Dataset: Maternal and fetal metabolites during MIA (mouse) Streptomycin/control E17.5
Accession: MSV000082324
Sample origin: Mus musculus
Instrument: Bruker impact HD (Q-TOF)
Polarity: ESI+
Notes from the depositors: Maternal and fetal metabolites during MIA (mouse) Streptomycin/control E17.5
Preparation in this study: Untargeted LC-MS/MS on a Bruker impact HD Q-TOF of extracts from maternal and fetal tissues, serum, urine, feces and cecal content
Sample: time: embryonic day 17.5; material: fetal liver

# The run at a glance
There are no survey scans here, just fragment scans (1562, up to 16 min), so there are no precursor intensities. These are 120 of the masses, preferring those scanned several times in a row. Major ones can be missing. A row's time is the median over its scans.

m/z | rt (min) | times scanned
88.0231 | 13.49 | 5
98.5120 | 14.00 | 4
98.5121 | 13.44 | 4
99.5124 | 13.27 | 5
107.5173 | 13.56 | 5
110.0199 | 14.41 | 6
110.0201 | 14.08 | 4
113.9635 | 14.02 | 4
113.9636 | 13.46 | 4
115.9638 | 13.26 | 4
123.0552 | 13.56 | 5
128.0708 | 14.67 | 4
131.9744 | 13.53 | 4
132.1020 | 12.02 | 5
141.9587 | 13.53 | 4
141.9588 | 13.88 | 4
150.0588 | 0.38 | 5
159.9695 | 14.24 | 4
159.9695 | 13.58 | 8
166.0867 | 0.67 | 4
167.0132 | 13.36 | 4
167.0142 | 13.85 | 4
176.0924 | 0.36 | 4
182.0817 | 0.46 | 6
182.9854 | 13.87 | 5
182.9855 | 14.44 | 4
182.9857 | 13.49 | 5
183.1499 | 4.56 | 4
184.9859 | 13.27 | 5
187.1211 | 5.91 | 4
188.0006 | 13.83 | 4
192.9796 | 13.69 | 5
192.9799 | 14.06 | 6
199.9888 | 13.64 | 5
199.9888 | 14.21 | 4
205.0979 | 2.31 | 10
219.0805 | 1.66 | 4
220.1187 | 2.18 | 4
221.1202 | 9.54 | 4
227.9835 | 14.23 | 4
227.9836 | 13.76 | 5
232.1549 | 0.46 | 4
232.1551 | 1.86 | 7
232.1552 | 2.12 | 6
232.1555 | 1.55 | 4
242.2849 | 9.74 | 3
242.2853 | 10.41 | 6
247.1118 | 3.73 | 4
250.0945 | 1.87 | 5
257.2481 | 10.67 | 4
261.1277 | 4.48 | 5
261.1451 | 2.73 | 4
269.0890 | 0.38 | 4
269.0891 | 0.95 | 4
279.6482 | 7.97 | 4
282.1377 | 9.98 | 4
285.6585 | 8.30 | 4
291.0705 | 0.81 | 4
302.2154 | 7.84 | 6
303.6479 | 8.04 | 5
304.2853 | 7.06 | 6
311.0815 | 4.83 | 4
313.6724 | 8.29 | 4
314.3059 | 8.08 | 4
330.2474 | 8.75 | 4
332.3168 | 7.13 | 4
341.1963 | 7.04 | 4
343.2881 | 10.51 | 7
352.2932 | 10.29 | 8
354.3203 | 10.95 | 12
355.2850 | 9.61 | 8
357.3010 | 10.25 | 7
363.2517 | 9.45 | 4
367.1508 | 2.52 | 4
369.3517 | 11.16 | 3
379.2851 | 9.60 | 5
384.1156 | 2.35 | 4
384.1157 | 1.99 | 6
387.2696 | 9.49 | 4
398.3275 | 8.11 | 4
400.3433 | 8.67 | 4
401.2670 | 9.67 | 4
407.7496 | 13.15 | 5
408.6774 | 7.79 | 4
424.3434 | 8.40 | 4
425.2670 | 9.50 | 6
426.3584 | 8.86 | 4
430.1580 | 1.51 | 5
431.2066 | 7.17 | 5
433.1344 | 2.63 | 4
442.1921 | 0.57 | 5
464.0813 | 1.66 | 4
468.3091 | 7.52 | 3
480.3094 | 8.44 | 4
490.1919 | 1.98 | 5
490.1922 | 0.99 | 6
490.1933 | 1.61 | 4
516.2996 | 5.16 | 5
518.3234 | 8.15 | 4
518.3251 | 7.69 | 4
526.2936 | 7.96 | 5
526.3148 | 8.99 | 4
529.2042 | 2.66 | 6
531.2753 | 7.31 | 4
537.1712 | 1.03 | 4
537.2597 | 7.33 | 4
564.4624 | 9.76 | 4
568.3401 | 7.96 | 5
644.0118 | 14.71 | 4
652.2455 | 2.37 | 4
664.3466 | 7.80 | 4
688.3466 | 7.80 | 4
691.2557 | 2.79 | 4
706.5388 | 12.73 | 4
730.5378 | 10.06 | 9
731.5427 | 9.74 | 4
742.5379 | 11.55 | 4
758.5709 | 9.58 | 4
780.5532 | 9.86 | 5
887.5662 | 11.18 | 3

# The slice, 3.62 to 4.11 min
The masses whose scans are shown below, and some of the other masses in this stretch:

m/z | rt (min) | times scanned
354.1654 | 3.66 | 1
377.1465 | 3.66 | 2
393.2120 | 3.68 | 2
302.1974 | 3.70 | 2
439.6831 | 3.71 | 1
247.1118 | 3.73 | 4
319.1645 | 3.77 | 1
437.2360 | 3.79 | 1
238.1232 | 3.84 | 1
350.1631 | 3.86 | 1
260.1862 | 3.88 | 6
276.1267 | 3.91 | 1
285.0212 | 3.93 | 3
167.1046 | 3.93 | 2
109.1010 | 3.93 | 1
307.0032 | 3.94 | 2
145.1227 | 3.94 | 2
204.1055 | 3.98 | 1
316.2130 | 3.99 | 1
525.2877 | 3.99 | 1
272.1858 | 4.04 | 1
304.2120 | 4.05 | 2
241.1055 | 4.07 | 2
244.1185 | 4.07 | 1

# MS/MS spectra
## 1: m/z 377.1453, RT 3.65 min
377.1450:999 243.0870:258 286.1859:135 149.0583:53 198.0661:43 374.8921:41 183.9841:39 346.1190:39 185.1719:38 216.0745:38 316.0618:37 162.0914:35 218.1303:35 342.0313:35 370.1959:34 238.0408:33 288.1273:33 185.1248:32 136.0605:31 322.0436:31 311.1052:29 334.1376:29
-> [M+H]+ of C17H20N4O6; best candidate, uncertain: Riboflavin, Cc1cc2nc3c(=O)[nH]c(=O)nc-3n(CC(O)C(O)C(O)CO)c2cc1C.

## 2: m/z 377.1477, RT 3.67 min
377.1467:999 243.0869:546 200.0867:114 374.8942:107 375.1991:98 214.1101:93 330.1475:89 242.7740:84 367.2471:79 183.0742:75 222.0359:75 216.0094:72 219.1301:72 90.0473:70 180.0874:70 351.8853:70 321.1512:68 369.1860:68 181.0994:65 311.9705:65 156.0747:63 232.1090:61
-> Ion formula probably C20H22N2NaO4+.

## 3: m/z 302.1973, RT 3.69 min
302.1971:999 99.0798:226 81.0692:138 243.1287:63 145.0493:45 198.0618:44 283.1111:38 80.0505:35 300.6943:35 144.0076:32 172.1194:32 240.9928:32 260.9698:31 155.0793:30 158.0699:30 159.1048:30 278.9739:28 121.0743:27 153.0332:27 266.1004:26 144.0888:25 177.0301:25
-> Ion formula probably C15H28NO5+. A better scan would help confirm this.

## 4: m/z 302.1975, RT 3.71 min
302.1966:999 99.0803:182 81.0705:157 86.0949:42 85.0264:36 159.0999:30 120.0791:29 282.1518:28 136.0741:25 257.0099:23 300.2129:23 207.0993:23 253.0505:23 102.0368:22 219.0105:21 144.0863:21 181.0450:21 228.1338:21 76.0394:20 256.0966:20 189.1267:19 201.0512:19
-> Ion formula probably C15H28NO5+. A better scan would help confirm this. Confidence 0.87.
Fragment ions:
m/z 76.0394 C2H6NO2+
m/z 81.0705 C6H9+
m/z 99.0803 C6H11O+
m/z 302.1966 precursor

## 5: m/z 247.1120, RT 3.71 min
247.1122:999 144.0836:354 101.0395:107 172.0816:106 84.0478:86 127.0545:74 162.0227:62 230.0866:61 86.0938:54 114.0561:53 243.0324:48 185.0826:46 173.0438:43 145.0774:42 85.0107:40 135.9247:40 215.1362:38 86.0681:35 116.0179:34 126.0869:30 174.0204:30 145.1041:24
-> C10H19N2O3S+; most likely C10H18N2O3S as [M+H]+. No structure assigned. Confidence 0.72.
Fragment ions:
m/z 85.0107 C4H5S+
m/z 101.0395 C8H5+
m/z 114.0561 C5H8NO2+
m/z 127.0545 C10H7+
m/z 144.0836 C7H14NS+
m/z 145.1041 C8H17S+
m/z 162.0227 C5H8NO3S+ loss of C5H11N
m/z 247.1122 precursor

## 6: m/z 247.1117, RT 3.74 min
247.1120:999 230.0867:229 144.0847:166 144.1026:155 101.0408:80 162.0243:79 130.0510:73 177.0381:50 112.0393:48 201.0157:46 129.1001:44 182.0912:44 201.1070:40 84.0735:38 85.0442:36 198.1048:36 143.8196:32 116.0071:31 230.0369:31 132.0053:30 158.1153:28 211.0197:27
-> The ion is C10H19N2O3S+. A better scan would help confirm this.

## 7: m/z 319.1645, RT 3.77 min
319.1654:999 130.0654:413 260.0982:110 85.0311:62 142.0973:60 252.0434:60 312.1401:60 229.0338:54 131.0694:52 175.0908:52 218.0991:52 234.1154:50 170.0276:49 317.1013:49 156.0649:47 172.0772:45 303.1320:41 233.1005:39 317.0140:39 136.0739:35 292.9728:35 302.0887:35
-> Ion formula probably C17H23N2O4+. A better scan would help confirm this.

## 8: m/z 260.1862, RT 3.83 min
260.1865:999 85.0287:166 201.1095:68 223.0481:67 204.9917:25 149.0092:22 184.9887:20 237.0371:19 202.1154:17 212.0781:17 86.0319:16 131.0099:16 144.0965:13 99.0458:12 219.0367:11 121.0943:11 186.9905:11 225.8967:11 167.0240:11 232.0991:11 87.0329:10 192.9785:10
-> The ion is C13H26NO4+.

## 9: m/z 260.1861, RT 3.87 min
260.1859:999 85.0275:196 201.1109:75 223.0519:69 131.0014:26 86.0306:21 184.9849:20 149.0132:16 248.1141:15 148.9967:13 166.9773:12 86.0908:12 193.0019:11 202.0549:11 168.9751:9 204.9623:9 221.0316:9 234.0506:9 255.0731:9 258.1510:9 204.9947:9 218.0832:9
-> Ion formula probably C13H26NO4+.

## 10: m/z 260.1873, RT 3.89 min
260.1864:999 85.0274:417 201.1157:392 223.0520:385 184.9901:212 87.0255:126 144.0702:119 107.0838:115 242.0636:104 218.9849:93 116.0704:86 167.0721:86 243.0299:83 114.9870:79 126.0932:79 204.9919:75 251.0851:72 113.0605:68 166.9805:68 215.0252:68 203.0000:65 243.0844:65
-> The ion is C13H26NO4+. A better scan would help confirm this.

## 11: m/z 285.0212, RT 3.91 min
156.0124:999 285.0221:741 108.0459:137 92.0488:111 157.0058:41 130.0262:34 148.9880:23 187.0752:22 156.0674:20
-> [M+H]+ of C10H9ClN4O2S; best candidate, uncertain: Sulfaclozine, Nc1ccc(S(=O)(=O)Nc2cncc(Cl)n2)cc1. Confidence 0.54. Likely class: Benzene and substituted derivatives. A better scan would help confirm this.
Fragment ions:
m/z 92.0488 C6H6N+
m/z 156.0124 C6H6NO2S+
m/z 157.0058 C7H6ClO2+
m/z 285.0221 precursor
Structure candidates for C10H9ClN4O2S [M+H]+, most likely first:
Sulfaclozine, Nc1ccc(S(=O)(=O)Nc2cncc(Cl)n2)cc1, p=0.54
Sulfachloropyridazine, Nc1ccc(S(=O)(=O)Nc2ccc(Cl)nn2)cc1, p=0.29
sulfachlorpyrazine, Nc1ccc(S(=O)(=O)Nc2cnc(Cl)cn2)cc1, p=0.03
none of these, p=0.14

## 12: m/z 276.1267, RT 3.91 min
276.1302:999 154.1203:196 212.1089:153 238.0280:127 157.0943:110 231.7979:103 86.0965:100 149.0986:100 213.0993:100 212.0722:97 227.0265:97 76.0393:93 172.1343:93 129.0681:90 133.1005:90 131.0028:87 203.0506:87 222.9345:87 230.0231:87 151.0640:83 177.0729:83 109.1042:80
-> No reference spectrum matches. Formula: undetermined. Low-mass fragments fit 172.1343 C9H18NO2+, 86.0965 C5H12N+, 76.0393 C2H6NO2+. Commonly read as 86.0965 (leucine or isoleucine immonium), though other structures fit.

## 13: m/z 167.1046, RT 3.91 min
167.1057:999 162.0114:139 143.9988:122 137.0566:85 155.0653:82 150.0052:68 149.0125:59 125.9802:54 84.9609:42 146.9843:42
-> Ion formula probably C8H16NaO2+. Another ion of the same compound would help confirm this.

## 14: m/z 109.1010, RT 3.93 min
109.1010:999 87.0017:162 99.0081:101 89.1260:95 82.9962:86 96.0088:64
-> Ion formula probably C8H13+. Possibly formed in the source.

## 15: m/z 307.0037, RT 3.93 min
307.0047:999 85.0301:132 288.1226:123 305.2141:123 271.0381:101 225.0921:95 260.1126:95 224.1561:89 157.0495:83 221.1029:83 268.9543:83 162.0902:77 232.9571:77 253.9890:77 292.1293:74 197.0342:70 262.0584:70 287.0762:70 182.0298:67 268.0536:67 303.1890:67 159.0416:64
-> Elutes with scan 11, and together they fit one molecule, C10H9ClN4O2S, as [M+H]+ there and [M+Na]+ here. The ion is then C10H9ClN4NaO2S+.

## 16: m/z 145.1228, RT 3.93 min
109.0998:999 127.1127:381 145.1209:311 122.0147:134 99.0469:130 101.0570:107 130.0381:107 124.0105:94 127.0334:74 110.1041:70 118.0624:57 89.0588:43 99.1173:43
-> Ion formula probably C8H17O2+. A better scan would help confirm this.

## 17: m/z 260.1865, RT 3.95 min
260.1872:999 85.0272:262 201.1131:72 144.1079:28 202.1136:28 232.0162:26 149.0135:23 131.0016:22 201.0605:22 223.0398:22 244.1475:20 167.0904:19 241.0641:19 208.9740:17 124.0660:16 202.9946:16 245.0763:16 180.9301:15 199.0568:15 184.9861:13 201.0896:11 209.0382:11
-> Ion formula probably C13H26NO4+.

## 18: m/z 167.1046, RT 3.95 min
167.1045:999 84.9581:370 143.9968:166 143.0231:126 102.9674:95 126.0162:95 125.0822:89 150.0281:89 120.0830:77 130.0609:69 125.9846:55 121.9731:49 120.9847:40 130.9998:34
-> Ion formula probably C8H16NaO2+. Another ion of the same compound would help confirm this.

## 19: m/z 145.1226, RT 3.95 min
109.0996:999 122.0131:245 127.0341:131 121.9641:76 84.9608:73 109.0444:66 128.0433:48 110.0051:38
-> C8H17O2+; most likely C8H16O2 as [M+H]+. No structure assigned.

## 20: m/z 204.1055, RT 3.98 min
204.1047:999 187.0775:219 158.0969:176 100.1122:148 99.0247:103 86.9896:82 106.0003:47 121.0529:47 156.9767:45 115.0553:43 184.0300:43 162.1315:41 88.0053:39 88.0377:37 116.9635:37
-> The ion is C9H18NO2S+. A better scan would help confirm this.

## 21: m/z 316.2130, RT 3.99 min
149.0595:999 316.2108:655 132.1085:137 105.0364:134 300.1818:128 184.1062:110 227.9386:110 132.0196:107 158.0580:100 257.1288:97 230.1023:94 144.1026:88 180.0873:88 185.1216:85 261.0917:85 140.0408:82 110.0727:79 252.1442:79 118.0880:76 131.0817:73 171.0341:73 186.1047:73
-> C16H30NO5+; most likely C16H29NO5 as [M+H]+. No structure assigned. A better scan would help confirm this. Confidence 0.72.
Fragment ions:
m/z 144.1026 C7H14NO2+
m/z 149.0595 C9H9O2+
m/z 180.0873 C6H14NO5+
m/z 230.1023 C10H16NO5+ loss of C6H14
m/z 300.1818 C15H26NO5+ loss of CH4
m/z 316.2108 precursor
Structure candidates for C16H29NO5 [M+H]+, most likely first:
COC(=O)CCC(=O)OCCN1C(C)(C)CC(O)CC1(C)C, p=0.10
CCCCCCCCCC(=O)NC(CCC(=O)OC)C(=O)O (in silico), p=0.03
none of these, p=0.87

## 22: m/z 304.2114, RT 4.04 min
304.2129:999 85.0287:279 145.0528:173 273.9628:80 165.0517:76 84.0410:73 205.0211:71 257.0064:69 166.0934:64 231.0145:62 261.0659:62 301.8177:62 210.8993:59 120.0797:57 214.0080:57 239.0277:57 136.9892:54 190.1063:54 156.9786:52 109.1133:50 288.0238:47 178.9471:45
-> [M+H]+ of CAR 8:0;O, C15H29NO5 (rule-based lipid annotation). The places of the oxygens and of any double bond are not determined.
Fragment ions:
m/z 85.0287 C4H5O2+
m/z 304.2129 precursor

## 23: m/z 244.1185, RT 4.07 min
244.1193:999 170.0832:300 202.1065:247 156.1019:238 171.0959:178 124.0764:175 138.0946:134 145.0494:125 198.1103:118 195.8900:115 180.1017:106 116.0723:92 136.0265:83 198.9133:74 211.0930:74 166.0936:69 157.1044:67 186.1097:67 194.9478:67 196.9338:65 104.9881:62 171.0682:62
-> Ion formula probably C11H18NO5+.

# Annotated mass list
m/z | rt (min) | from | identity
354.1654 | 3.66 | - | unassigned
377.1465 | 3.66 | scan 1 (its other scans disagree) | tentatively Riboflavin, C17H20N4O6 [M+H]+
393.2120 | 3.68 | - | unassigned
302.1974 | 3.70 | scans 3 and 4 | tentatively C15H28NO5+
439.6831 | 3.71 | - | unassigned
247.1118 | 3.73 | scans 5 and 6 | probably C10H18N2O3S [M+H]+
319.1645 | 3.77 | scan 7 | tentatively C17H23N2O4+
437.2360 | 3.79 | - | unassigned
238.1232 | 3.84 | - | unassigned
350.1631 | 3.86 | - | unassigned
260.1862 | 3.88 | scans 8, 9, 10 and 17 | probably C13H26NO4+
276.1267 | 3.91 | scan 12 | unassigned
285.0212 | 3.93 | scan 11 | tentatively Sulfaclozine, C10H9ClN4O2S [M+H]+, often an added standard
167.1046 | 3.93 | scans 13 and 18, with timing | probably [M+Na]+ of the molecule that gives 145.1227 (C8H16O2)
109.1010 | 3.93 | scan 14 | tentatively C8H13+
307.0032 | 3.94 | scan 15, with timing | probably [M+Na]+ of the molecule that gives 285.0212 (tentatively Sulfaclozine), often an added standard
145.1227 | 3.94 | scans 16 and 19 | probably C8H16O2 [M+H]+
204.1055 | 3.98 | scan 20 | probably C9H18NO2S+
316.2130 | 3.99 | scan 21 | probably C16H29NO5 [M+H]+
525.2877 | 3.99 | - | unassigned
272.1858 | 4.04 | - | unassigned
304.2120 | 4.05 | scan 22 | CAR 8:0;O, C15H29NO5 [M+H]+
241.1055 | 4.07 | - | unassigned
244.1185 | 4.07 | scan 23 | tentatively C11H18NO5+

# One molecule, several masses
- At 3.93 min, 2 masses probably come from one molecule, tentatively Sulfaclozine (C10H9ClN4O2S), often an added standard: 285.0212 [M+H]+ and 307.0032 [M+Na]+.
- At 3.94 min, 2 masses probably come from one molecule, C8H16O2: 145.1227 [M+H]+ and 167.1046 [M+Na]+.